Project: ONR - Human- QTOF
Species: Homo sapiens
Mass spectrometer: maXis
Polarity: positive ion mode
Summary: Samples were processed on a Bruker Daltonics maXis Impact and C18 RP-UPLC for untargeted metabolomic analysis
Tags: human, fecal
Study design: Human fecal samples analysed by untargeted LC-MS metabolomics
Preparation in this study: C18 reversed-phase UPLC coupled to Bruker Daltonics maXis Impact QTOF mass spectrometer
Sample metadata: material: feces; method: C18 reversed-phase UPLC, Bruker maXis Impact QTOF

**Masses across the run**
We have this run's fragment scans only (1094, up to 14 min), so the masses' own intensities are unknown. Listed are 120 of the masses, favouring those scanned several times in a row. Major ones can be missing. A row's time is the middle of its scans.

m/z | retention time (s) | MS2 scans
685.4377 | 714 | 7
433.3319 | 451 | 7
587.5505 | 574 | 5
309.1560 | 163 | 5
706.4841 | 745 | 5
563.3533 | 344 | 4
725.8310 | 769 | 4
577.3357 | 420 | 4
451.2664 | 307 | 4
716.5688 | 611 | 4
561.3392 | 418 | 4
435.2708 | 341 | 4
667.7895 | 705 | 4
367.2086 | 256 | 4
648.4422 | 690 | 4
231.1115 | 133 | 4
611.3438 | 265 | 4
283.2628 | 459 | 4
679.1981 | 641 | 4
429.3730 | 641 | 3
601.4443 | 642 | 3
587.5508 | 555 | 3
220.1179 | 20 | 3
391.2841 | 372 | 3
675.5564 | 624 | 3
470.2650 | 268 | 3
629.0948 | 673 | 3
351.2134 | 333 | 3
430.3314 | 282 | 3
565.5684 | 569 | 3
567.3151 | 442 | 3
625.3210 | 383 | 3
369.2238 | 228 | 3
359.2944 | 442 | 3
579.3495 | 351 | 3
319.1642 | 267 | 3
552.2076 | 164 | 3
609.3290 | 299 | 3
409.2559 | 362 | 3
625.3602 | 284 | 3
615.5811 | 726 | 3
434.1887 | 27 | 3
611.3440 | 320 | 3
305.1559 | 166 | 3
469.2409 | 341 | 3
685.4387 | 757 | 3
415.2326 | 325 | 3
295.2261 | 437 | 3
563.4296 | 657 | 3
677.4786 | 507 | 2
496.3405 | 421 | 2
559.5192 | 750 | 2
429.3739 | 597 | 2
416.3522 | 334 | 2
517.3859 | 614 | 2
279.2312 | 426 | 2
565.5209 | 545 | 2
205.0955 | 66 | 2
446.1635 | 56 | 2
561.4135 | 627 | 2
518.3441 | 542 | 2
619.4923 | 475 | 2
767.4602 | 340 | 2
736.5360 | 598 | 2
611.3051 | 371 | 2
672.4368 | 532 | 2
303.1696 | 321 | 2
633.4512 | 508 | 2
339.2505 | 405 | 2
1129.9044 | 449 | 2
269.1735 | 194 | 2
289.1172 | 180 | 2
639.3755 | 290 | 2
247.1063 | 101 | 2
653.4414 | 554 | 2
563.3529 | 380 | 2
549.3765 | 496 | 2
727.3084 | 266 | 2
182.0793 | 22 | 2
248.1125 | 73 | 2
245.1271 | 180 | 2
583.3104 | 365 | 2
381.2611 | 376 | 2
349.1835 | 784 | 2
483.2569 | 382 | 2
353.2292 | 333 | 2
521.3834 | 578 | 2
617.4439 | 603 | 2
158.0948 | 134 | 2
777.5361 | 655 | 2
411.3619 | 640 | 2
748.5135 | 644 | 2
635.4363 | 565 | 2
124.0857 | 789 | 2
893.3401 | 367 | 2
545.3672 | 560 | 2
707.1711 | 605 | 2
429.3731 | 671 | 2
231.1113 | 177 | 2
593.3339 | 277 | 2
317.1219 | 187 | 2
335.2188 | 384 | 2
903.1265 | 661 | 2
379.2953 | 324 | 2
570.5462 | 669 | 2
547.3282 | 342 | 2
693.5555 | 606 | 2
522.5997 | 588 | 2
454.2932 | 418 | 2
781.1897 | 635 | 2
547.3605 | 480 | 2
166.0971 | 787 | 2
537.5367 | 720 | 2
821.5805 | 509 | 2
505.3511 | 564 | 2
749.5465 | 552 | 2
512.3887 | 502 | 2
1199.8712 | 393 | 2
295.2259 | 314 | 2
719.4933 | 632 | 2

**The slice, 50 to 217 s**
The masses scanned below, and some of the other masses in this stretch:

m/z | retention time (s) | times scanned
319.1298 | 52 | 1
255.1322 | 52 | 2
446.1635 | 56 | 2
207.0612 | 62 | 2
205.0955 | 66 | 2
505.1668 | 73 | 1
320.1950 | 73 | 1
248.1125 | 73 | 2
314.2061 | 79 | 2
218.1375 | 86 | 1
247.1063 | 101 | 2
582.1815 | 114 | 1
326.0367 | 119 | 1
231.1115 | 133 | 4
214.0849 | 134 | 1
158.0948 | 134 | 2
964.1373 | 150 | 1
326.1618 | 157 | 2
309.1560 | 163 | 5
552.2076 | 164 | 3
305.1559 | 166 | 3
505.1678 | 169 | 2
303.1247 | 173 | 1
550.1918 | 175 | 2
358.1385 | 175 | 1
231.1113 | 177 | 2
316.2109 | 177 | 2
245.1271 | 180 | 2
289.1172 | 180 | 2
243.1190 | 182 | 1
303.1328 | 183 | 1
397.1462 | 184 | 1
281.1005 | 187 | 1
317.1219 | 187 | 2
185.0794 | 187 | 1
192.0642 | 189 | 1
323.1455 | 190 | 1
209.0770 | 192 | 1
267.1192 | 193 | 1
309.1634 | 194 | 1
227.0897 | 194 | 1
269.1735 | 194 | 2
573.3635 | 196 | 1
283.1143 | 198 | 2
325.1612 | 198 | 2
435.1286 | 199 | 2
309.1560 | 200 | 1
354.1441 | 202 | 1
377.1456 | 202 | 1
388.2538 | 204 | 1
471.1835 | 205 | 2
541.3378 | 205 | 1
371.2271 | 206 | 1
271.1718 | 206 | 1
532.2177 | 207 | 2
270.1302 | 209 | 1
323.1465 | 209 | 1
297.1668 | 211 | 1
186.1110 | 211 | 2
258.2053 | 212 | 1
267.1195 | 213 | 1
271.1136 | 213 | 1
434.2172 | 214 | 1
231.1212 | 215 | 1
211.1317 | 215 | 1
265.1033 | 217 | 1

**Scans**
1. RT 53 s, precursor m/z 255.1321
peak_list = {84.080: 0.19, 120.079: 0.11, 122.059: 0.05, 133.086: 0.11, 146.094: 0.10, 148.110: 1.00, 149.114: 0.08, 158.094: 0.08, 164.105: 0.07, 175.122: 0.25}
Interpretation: C12H19N2O4+; most likely C12H18N2O4 as [M+H]+. No structure assigned.
Annotated peaks: m/z 84.080 C5H10N+ (C7H9NO4 lost); m/z 120.079 C8H10N+ (C4H9NO4 lost); m/z 122.059 C7H8NO+ (C5H11NO3 lost); m/z 146.094 C10H12N+ (C2H7NO4 lost); m/z 148.110 C10H14N+ (C2H5NO4 lost); m/z 158.094 C11H12N+; m/z 164.105 C10H14NO+ (C2H5NO3 lost); m/z 175.122 C11H15N2+ (CH4O4 lost)

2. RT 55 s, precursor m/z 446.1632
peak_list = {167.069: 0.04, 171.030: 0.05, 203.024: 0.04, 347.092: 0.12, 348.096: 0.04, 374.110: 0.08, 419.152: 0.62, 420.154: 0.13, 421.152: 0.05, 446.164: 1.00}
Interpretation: Candidate ion formulas, none certain: C17H29NNaO11+, score 0.16.

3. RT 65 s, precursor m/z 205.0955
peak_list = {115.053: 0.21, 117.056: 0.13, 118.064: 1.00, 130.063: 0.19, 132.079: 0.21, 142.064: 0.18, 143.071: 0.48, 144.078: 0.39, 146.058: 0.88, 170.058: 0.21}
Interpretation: [M+H]+, C11H12N2O2, C(=O)(O)C(N)Cc1c[nH]c2ccccc12, Tryptophan [level 2].
Annotated peaks: m/z 115.053 C9H7+ (C2H6N2O2 lost); m/z 118.064 C8H8N+ from *c1c[nH]c2ccccc12; m/z 130.063 C9H8N+ indolylmethyl (quinolinium); m/z 132.079 C9H10N+ from *Cc1c[nH]c2ccccc12; m/z 142.064 C10H8N+ (CH5NO2 lost); m/z 144.078 C10H10N+ (CH3NO2 lost); m/z 146.058 C9H8NO+ (C2H5NO lost); m/z 170.058 C11H8NO+ (H2O + NH3 lost)

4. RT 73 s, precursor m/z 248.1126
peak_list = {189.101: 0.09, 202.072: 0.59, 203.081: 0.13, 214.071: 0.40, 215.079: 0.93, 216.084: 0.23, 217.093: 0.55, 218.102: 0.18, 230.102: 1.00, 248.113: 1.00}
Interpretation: C11H14N5O2+; most likely C11H13N5O2 as [M+H]+. No structure assigned.
Annotated peaks: m/z 214.071 C10H8N5O+; m/z 218.102 C10H12N5O+ (CH2O lost); m/z 230.102 C11H12N5O+ (H2O lost); m/z 248.113 C11H14N5O2+ precursor
Chance of each structure for C11H13N5O2 [M+H]+: CC(CO)c1cn2c3nc[nH]c3c(=O)n(C)c2n1 (in silico) 17%; other 83%

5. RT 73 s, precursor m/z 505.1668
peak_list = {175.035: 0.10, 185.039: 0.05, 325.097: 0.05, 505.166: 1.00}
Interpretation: C23H30NaO11+; most likely C23H30O11 as [M+Na]+. No structure assigned. This scan alone may not settle the call.
Annotated peaks: m/z 175.035 C8H8NaO3+; m/z 185.039 C6H10NaO5+; m/z 505.166 C23H30NaO11+ precursor

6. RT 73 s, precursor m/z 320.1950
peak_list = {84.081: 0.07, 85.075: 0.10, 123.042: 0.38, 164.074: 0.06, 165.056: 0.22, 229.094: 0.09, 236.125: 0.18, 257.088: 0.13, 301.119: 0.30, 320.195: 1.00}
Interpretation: Fragments with one fitting formula: 85.075 C4H9N2+, 84.081 C5H10N+.

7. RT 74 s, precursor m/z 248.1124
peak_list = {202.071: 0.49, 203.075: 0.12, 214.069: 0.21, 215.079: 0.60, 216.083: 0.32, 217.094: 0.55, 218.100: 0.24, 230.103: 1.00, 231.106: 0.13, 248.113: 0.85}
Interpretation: C11H14N5O2+; most likely C11H13N5O2 as [M+H]+. No structure assigned.
Annotated peaks: m/z 202.071 C9H8N5O+ (C2H6O lost); m/z 214.069 C10H8N5O+; m/z 230.103 C11H12N5O+ (H2O lost); m/z 248.113 C11H14N5O2+ precursor
Chance of each structure for C11H13N5O2 [M+H]+: CC(CO)c1cn2c3nc[nH]c3c(=O)n(C)c2n1 (in silico) 17%; other 83%

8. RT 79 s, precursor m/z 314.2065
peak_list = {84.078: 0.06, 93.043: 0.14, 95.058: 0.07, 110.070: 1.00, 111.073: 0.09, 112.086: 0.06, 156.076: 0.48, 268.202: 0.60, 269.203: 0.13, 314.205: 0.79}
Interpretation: Composition C15H28N3O4+; not identified further.
Annotated peaks: m/z 93.043 C5H5N2+; m/z 95.058 C5H7N2+; m/z 110.070 C5H8N3+; m/z 112.086 C5H10N3+; m/z 156.076 C6H10N3O2+ (C9H18O2 lost); m/z 268.202 C14H26N3O2+ (CH2O2 lost); m/z 314.205 C15H28N3O4+ precursor

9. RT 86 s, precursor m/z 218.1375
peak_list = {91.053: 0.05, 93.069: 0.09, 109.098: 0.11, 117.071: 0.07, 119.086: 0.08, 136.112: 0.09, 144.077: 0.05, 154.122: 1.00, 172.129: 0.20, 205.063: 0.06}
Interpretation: Composition C10H20NO4+; not identified further. Likely class: Carboxylic acids and derivatives.
Annotated peaks: m/z 91.053 C7H7+; m/z 93.069 C7H9+; m/z 136.112 C9H14N+; m/z 154.122 C9H16NO+ (CH2O2 + H2O lost)

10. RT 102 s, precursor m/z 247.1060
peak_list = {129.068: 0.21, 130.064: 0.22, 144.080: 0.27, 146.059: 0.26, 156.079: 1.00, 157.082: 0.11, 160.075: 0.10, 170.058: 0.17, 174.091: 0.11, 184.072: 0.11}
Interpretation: C13H15N2O3+; most likely C13H14N2O3 as [M+H]+. No structure assigned.
Annotated peaks: m/z 129.068 C10H9+ (C3H6N2O3 lost); m/z 130.064 C9H8N+ (C4H7NO3 lost); m/z 144.080 C10H10N+ (C3H5NO3 lost); m/z 146.059 C9H8NO+ (C4H7NO2 lost); m/z 156.079 C11H10N+ (C2H5NO3 lost); m/z 160.075 C10H10NO+ (C3H5NO2 lost); m/z 170.058 C11H8NO+ (C2H7NO2 lost); m/z 174.091 C11H12NO+ (C2H3NO2 lost)
Chance of each structure for C13H14N2O3 [M+H]+: O=C(O)C1Cc2c([nH]c3ccccc23)C(CO)N1 38%; 3-(2-acetyl-1H-indol-3-yl)-2-aminopropanoic acid, CC(=O)c1[nH]c2ccccc2c1CC(N)C(=O)O 4%; 3-(3-acetylindol-3-yl)-2-aminopropanoic acid, CC(=O)C1(CC(N)C(=O)O)C=Nc2ccccc21 3%; other 55%

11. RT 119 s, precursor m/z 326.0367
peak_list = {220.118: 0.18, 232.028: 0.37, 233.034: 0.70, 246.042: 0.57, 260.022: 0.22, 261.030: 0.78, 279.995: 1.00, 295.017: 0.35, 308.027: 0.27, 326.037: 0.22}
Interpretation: Likely Urothion, CSc1c(C(O)CO)sc2nc3nc(N)[nH]c(=O)c3nc12 (C11H11N5O3S2, [M+H]+).
Annotated peaks: m/z 246.042 C10H8N5OS+ (CH4O2S lost); m/z 279.995 C9H6N5O2S2+ (C2H6O lost); m/z 326.037 C11H12N5O3S2+ precursor
Chance of each structure for C11H11N5O3S2 [M+H]+: Urothion, CSc1c(C(O)CO)sc2nc3nc(N)[nH]c(=O)c3nc12 77%; other 23%

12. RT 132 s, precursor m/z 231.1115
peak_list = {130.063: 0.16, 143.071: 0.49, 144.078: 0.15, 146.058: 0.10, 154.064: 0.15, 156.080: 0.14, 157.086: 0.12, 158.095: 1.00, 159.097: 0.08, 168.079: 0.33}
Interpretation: Putatively Tetrahydroharman-3-carboxylic acid (C13H14N2O2, [M+H]+): CC1NC(C(=O)O)Cc2c1[nH]c1ccccc21.
Annotated peaks: m/z 130.063 C9H8N+ indolylmethyl (quinolinium); m/z 146.058 C9H8NO+ (C4H7NO lost); m/z 154.064 C11H8N+ (C2H7NO2 lost); m/z 156.080 C11H10N+ (C2H5NO2 lost); m/z 158.095 C11H12N+ (C2H3NO2 lost); m/z 168.079 C12H10N+ (CH5NO2 lost)

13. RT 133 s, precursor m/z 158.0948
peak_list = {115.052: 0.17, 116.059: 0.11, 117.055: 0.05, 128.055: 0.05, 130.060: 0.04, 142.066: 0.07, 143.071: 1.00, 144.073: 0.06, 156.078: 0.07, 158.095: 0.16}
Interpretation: Composition C11H12N+; not identified further. Possibly formed in the source.
Annotated peaks: m/z 115.052 C9H7+ (C2H5N lost); m/z 158.095 C11H12N+ precursor

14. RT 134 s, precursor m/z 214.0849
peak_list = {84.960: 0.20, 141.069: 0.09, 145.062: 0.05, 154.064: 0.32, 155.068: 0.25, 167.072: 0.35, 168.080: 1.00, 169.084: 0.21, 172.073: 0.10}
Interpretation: Appears at about the same time as scan 12, and together they fit one molecule, C13H14N2O2, as [M+H]+ there and [M+H-NH3]+ here. So this ion is probably C13H12NO2+.
Annotated peaks: m/z 141.069 C11H9+ (C2H3NO2 lost); m/z 145.062 C10H9O+ (C3H3NO lost); m/z 154.064 C11H8N+ (C2H4O2 lost); m/z 168.080 C12H10N+ (CH2O2 lost); m/z 172.073 C11H10NO+ (C2H2O lost)
Chance of each structure for C13H11NO2 [M+H]+: 5-(1H-indol-3-yl)penta-2,4-dienoic acid, O=C(O)C=CC=Cc1c[nH]c2ccccc12 6%; 2-(3H-pyrrolo[1,2-a]indol-3-yl)acetic acid, O=C(O)CC1C=Cn2c1cc1ccccc12 5%; other 89%

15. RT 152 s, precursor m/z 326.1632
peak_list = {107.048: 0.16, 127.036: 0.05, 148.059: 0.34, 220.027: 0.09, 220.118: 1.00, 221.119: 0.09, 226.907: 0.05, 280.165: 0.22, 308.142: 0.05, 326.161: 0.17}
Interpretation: Candidate ion formulas, none certain: C13H28NO6S+, score 0.23.

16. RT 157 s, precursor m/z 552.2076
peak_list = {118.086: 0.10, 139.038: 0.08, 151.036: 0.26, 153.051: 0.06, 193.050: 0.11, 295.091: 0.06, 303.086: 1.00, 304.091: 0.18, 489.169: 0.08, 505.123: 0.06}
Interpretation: Ion formula probably C26H34NO12+.
Annotated peaks: m/z 139.038 C7H7O3+; m/z 489.169 C25H29O10+ (CH5NO2 lost)

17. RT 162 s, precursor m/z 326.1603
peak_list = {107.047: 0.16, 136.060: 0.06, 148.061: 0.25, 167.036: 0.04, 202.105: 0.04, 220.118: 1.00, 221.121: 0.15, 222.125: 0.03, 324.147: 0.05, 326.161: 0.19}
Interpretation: No annotation.

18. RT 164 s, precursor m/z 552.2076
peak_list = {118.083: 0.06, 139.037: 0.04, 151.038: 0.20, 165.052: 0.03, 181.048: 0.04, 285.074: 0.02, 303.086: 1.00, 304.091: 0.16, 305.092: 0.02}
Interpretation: Ion formula probably C26H34NO12+.
Annotated peaks: m/z 139.037 C7H7O3+; m/z 151.038 C8H7O3+; m/z 181.048 C9H9O4+

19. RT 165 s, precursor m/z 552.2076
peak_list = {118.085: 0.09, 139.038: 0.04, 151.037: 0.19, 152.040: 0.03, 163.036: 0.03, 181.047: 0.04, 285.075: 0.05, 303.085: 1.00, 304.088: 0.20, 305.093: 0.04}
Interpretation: Ion formula probably C26H34NO12+.
Annotated peaks: m/z 151.037 C8H7O3+; m/z 285.075 C16H13O5+; m/z 303.085 C16H15O6+

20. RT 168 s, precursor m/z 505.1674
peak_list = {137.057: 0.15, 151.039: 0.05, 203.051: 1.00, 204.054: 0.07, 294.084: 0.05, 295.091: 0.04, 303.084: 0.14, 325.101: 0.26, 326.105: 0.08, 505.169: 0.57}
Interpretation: [M+Na]+ of C23H30O11; probably Hovetrichoside A, COc1cc(C(CO)C(OC2OC(CO)C(O)C(O)C2O)c2ccc(O)c(OC)c2)ccc1O or a near isomer.
Annotated peaks: m/z 137.057 C6H10NaO2+; m/z 151.039 C8H7O3+; m/z 203.051 C6H12NaO6+; m/z 303.084 C16H15O6+; m/z 325.101 C17H18NaO5+ (C6H12O6 lost); m/z 505.169 C23H30NaO11+ precursor
Chance of each structure for C23H30O11 [M+Na]+: Hovetrichoside A, COc1cc(C(CO)C(OC2OC(CO)C(O)C(O)C2O)c2ccc(O)c(OC)c2)ccc1O 35%; other 65%

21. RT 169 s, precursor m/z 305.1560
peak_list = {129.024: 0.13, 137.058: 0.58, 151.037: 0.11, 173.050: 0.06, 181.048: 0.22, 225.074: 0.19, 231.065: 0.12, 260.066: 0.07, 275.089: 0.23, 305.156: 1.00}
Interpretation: Ion formula probably C12H26NaO7+. Another ion of the same compound would help confirm this.

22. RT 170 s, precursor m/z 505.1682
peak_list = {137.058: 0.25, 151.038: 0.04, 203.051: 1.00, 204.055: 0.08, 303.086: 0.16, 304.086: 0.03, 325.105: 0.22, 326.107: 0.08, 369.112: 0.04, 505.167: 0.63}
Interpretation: [M+Na]+ of C23H30O11. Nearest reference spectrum Hovetrichoside A, c1(O)ccc(C(OC2OC(CO)C(O)C(O)C2O)C(CO)c2ccc(O)c(OC)c2)cc1OC; the fit is partial, so an isomer is as likely.
Annotated peaks: m/z 137.058 C8H9O2+; m/z 203.051 C6H12NaO6+; m/z 325.105 C10H22NaO10+ (C13H8O lost); m/z 505.167 C23H30NaO11+ precursor

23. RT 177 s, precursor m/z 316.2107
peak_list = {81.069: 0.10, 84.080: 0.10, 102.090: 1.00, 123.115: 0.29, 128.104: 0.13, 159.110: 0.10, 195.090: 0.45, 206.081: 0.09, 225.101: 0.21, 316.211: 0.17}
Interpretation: C16H30NO5+; most likely C16H29NO5 as [M+H]+. No structure assigned. This scan alone may not settle the call.
Annotated peaks: m/z 81.069 C6H9+; m/z 84.080 C5H10N+; m/z 102.090 C5H12NO+; m/z 123.115 C9H15+ (C7H15NO5 lost); m/z 316.211 C16H30NO5+ precursor
Chance of each structure for C16H29NO5 [M+H]+: COC(=O)CCC(=O)OCCN1C(C)(C)CC(O)CC1(C)C 9%; CC1(C)CC(OC(=O)CCCC(=O)O)CC(C)(C)N1CCO (in silico) 3%; other 88%

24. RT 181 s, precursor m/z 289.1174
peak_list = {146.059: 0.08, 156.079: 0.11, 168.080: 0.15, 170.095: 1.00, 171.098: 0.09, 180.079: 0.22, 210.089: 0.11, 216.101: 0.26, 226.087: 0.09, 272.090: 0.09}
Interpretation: C15H17N2O4+; most likely C15H16N2O4 as [M+H]+. No structure assigned.
Annotated peaks: m/z 146.059 C9H8NO+ (C6H9NO3 lost); m/z 156.079 C11H10N+ (C4H7NO4 lost); m/z 168.080 C12H10N+ (C3H7NO4 lost); m/z 170.095 C12H12N+ (C3H5NO4 lost); m/z 180.079 C13H10N+ (C2H7NO4 lost); m/z 210.089 C14H12NO+ (CH5NO3 lost); m/z 216.101 C13H14NO2+ (C2H3NO2 lost); m/z 272.090 C15H14NO4+ (NH3 lost)
Chance of each structure for C15H16N2O4 [M+H]+: O=C(O)CCC1NC(C(=O)O)Cc2c1[nH]c1ccccc21 49%; O=C(O)CCC1(C(=O)O)NCCc2c1[nH]c1ccccc21 9%; other 42%

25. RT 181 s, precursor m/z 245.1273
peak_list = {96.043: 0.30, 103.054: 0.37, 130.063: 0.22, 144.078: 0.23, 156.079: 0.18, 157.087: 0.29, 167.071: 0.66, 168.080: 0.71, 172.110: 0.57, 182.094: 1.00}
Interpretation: C14H17N2O2+; most likely C14H16N2O2 as [M+H]+. No structure assigned.
Annotated peaks: m/z 96.043 C5H6NO+ (C9H11NO lost); m/z 103.054 C8H7+ (C6H10N2O2 lost); m/z 130.063 C9H8N+ (C5H9NO2 lost); m/z 144.078 C10H10N+ (C4H7NO2 lost); m/z 156.079 C11H10N+ (C3H7NO2 lost); m/z 168.080 C12H10N+ (C2H7NO2 lost); m/z 172.110 C12H14N+ (C2H3NO2 lost); m/z 182.094 C13H12N+ (CH5NO2 lost)
Chance of each structure for C14H16N2O2 [M+H]+: CC1(C)NC(C(=O)O)Cc2c1[nH]c1ccccc21 25%; CCC1NC(C(=O)O)Cc2c1[nH]c1ccccc21 18%; other 57%

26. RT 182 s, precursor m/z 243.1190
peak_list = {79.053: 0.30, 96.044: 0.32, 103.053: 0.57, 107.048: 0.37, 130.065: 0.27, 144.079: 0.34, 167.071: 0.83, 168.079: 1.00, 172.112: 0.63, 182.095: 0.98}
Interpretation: Unassigned.

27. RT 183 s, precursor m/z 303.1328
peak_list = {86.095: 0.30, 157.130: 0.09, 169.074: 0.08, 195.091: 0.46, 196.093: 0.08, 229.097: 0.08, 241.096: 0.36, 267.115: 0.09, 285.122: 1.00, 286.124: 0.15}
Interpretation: Ion formula probably C16H19N2O4+.
Annotated peaks: m/z 86.095 C5H12N+; m/z 169.074 C11H9N2+ (C5H10O4 lost); m/z 195.091 C13H11N2+ (C3H8O4 lost); m/z 229.097 C13H13N2O2+ (C3H6O2 lost); m/z 241.096 C14H13N2O2+ (C2H6O2 lost); m/z 285.122 C16H17N2O3+ (H2O lost)

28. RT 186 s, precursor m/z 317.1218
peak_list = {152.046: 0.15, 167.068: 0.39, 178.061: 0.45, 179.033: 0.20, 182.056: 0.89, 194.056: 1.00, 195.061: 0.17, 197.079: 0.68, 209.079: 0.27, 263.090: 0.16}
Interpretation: C14H21O8+; most likely C14H20O8 as [M+H]+. No structure assigned.
Annotated peaks: m/z 167.068 C9H11O3+ (C5H10O5 lost); m/z 197.079 C10H13O4+ (C4H8O4 lost); m/z 209.079 C11H13O4+ (C3H8O4 lost); m/z 263.090 C14H15O5+ (3 H2O lost)

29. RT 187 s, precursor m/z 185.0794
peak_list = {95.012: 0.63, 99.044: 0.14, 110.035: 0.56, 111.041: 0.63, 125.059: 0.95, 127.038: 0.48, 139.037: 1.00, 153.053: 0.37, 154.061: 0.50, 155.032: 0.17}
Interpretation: C9H13O4+; most likely C9H12O4 as [M+H]+. No structure assigned.
Annotated peaks: m/z 95.012 C5H3O2+ (C4H10O2 lost); m/z 99.044 C5H7O2+ (C4H6O2 lost); m/z 125.059 C7H9O2+ (C2H4O2 lost); m/z 127.038 C6H7O3+ (C3H6O lost); m/z 139.037 C7H7O3+ (C2H6O lost); m/z 153.053 C8H9O3+ (CH4O lost); m/z 155.032 C7H7O4+ (C2H6 lost)
Chance of each structure for C9H12O4 [M+H]+: 3,4,5-Trimethoxyphenol, COc1cc(O)cc(OC)c1OC 38%; 2,4,5-trimethoxyphenol, COc1cc(OC)c(OC)cc1O 6%; 2,3,5-trimethoxyphenol, COc1cc(O)c(OC)c(OC)c1 6%; other 50%

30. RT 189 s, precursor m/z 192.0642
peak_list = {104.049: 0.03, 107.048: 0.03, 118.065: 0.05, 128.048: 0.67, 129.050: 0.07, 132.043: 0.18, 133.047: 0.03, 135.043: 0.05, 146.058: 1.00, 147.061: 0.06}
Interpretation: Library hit: (2-oxo-2,3-dihydro-1H-indol-3-yl)acetic acid; C10H9NO3; [M+H]+; O=C(O)CC1C(O)=Nc2ccccc21. The spectrum does not separate it from 2-oxo-1,2,3,4-tetrahydroquinoline-4-carboxylic acid (O=C1CC(C(=O)O)c2ccccc2N1).
Annotated peaks: m/z 104.049 C7H6N+ (C3H4O3 lost); m/z 118.065 C8H8N+ (C2H2O3 lost); m/z 128.048 C9H6N+ (CH2O2 + H2O lost); m/z 132.043 C8H6NO+ (C2H4O2 lost); m/z 146.058 C9H8NO+ (CH2O2 lost)

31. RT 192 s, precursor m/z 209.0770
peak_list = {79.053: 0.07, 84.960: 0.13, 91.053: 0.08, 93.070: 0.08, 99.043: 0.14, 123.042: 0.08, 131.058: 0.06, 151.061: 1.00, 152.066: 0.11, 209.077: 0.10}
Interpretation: Ion formula probably C9H14NaO4+. Another ion of the same compound would help confirm this. Some main peaks are unassigned, so the spectrum may be mixed.

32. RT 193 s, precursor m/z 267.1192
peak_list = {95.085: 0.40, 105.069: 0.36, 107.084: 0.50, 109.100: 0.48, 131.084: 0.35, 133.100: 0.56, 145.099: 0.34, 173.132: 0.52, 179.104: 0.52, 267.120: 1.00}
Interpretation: Fragments with one fitting formula: 95.085 C7H11+.

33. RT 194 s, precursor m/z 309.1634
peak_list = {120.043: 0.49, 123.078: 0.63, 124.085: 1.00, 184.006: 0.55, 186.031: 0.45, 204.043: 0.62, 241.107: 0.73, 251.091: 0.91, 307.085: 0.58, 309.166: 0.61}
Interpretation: Probably not a sample metabolite as such: calcium adduct ion, CaC12H31NO3S+.

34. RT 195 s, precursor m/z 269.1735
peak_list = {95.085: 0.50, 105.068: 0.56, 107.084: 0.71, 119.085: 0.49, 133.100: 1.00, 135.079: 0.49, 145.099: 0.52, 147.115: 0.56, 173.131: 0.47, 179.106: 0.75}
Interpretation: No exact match. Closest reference: artemisinin, CC1CCC2C(C)C(=O)OC3OC4(C)CCC1C32OO4 ([M+H]+ 283.1540), shifted by -13.9793 (+H2 -O). (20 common, 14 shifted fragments) Formula C15H24O4, [M+H]+. Likely change: a carbonyl reduced to CH2. The link is tentative.
Annotated peaks: m/z 95.085 C7H11+ (C8H14O4 lost); m/z 105.068 C8H9+ (C7H16O4 lost); m/z 107.084 C8H11+ (C7H14O4 lost); m/z 119.085 C9H11+ (C6H14O4 lost); m/z 133.100 C10H13+ (C5H12O4 lost); m/z 135.079 C9H11O+ (C6H14O3 lost); m/z 145.099 C11H13+; m/z 147.115 C11H15+ (C4H10O4 lost); m/z 173.131 C13H17+; m/z 179.106 C11H15O2+ (C4H10O2 lost)

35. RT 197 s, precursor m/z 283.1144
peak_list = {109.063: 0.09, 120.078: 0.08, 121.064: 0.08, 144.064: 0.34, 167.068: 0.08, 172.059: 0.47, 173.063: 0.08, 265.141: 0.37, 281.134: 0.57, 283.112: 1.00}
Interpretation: Fragments with one fitting formula: 144.064 C6H10NO3+.

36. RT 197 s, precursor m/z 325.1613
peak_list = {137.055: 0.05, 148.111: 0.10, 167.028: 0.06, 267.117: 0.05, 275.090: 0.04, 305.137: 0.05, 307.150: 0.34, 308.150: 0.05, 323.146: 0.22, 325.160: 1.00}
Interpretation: Fragments with one fitting formula: 148.111 C10H14N+.

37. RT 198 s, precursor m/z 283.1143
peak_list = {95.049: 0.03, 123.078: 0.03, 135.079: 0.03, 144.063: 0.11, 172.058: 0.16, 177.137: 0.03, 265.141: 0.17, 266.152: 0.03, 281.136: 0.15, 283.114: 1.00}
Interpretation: Fragments with one fitting formula: 95.049 C6H7O+.

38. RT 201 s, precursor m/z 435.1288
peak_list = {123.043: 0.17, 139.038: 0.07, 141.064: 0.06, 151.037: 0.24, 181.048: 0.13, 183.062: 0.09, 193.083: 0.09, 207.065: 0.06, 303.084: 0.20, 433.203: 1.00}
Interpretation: Composition C21H23O10+; not identified further. This scan alone may not settle the call. Some main peaks are unassigned, so the spectrum may be mixed.

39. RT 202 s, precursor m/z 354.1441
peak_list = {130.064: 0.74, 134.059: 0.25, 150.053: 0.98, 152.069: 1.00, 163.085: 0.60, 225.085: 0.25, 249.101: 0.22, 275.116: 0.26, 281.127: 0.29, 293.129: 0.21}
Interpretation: C19H20N3O4+; most likely C19H19N3O4 as [M+H]+. No structure assigned.
Annotated peaks: m/z 130.064 C9H8N+; m/z 134.059 C8H8NO+; m/z 150.053 C8H8NO2+; m/z 152.069 C8H10NO2+; m/z 163.085 C9H11N2O+ (C10H9NO3 lost); m/z 225.085 C10H13N2O4+ (C9H7N lost); m/z 249.101 C16H13N2O+ (C3H7NO3 lost); m/z 275.116 C18H15N2O+ (CH5NO3 lost); m/z 281.127 C17H17N2O2+ (C2H3NO2 lost)
Chance of each structure for C19H19N3O4 [M+H]+: Cc1ncc(CO)c(C2NC(C(=O)O)Cc3c2[nH]c2ccccc32)c1O 46%; Cc1ncc(CO)c(C=NC(Cc2c[nH]c3ccccc23)C(=O)O)c1O 9%; O=C(O)C1=CC(=CC=NC(Cc2c[nH]c3ccccc23)C(=O)O)CCN1 3%; other 42%

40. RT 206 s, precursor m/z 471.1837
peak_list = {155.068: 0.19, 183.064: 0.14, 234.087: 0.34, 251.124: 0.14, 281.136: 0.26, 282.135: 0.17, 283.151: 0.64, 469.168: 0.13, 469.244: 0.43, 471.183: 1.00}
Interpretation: Unknown.

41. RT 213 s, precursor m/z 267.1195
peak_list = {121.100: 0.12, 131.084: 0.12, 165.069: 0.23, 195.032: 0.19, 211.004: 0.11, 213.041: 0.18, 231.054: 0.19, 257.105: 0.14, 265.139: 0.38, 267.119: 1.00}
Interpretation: Fragments with one fitting formula: 131.084 C10H11+, 121.100 C9H13+.

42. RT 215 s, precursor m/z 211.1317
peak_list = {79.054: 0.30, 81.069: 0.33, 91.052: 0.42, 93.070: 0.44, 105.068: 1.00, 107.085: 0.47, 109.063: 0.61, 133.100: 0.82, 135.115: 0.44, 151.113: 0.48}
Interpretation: C12H19O3+; most likely C12H18O3 as [M+H]+. No structure assigned.
Annotated peaks: m/z 79.054 C6H7+ (C6H12O3 lost); m/z 81.069 C6H9+ (C6H10O3 lost); m/z 91.052 C7H7+ (C5H12O3 lost); m/z 93.070 C7H9+ (C5H10O3 lost); m/z 105.068 C8H9+ (C4H10O3 lost); m/z 107.085 C8H11+ (C4H8O3 lost); m/z 109.063 C7H9O+ (C5H10O2 lost); m/z 133.100 C10H13+ (C2H6O3 lost); m/z 135.115 C10H15+ (C2H4O3 lost)
Chance of each structure for C12H18O3 [M+H]+: Jasmonic acid, CCC=CCC1C(=O)CCC1CC(=O)O 16%; other 84%

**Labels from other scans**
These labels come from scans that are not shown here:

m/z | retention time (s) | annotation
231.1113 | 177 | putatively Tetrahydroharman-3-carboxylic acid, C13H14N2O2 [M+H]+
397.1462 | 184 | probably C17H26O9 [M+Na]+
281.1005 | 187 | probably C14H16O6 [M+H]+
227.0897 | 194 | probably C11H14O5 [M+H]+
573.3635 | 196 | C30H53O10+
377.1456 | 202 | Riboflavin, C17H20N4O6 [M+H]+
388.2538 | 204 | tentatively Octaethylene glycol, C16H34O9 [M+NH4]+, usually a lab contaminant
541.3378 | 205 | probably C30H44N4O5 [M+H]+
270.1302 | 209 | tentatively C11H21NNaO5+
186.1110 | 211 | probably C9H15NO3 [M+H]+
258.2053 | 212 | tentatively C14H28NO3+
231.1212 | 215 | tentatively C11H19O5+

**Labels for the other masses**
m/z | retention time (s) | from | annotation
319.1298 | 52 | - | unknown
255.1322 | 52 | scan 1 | probably C12H18N2O4 [M+H]+
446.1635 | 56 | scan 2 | unknown
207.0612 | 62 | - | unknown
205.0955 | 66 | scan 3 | putatively Tryptophan, C11H12N2O2 [M+H]+
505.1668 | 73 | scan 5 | probably C23H30O11 [M+Na]+
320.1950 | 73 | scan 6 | unknown
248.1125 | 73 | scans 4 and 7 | probably C11H13N5O2 [M+H]+
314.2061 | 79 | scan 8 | C15H28N3O4+
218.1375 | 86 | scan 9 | C10H20NO4+
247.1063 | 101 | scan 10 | probably C13H14N2O3 [M+H]+
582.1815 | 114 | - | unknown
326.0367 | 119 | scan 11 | likely Urothion, C11H11N5O3S2 [M+H]+
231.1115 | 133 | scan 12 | putatively Tetrahydroharman-3-carboxylic acid, C13H14N2O2 [M+H]+
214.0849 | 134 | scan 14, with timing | probably [M+H-NH3]+ of the molecule that gives 231.1115 (putatively Tetrahydroharman-3-carboxylic acid)
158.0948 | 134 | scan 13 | C11H12N+
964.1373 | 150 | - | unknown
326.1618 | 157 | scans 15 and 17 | unknown
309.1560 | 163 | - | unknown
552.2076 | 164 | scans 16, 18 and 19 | tentatively C26H34NO12+
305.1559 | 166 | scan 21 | tentatively C12H26NaO7+
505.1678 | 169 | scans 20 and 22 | likely Hovetrichoside A or an isomer, C23H30O11 [M+Na]+
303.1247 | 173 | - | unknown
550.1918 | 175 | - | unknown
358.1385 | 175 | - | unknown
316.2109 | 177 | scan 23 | probably C16H29NO5 [M+H]+
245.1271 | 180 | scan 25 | probably C14H16N2O2 [M+H]+
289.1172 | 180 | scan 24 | probably C15H16N2O4 [M+H]+
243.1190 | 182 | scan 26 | unknown
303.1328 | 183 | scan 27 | tentatively C16H19N2O4+
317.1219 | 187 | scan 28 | probably C14H20O8 [M+H]+
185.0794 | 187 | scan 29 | probably C9H12O4 [M+H]+
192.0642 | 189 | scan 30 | putatively (2-oxo-2,3-dihydro-1H-indol-3-yl)acetic acid or an isomer, C10H9NO3 [M+H]+
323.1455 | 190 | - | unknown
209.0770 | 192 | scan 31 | tentatively C9H14NaO4+ (the spectrum may be mixed)
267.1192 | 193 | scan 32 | unknown
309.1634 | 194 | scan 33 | probably a calcium adduct ion
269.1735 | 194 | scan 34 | probably C15H24O4 [M+H]+
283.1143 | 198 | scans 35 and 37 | unknown
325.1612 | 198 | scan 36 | unknown
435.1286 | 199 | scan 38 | probably C21H23O10+ (the spectrum may be mixed)
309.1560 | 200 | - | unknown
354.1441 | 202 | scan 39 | probably C19H19N3O4 [M+H]+
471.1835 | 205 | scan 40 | unknown
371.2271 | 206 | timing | probably [M+H]+ of the molecule that gives 388.2538 (tentatively Octaethylene glycol), usually a lab contaminant
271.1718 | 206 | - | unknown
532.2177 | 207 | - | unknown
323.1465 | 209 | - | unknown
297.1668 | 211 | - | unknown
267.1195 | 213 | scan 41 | unknown
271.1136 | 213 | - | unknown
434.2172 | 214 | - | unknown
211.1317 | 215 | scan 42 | probably C12H18O3 [M+H]+
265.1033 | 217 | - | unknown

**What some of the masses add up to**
- At 133 s, 2 masses probably come from one molecule, putatively Tetrahydroharman-3-carboxylic acid (C13H14N2O2): 231.1115 [M+H]+ and 214.0849 [M+H-NH3]+.
- At 204 s, 2 masses probably come from one molecule, tentatively Octaethylene glycol (C16H34O9), usually a lab contaminant: 388.2538 [M+NH4]+ and 371.2271 [M+H]+.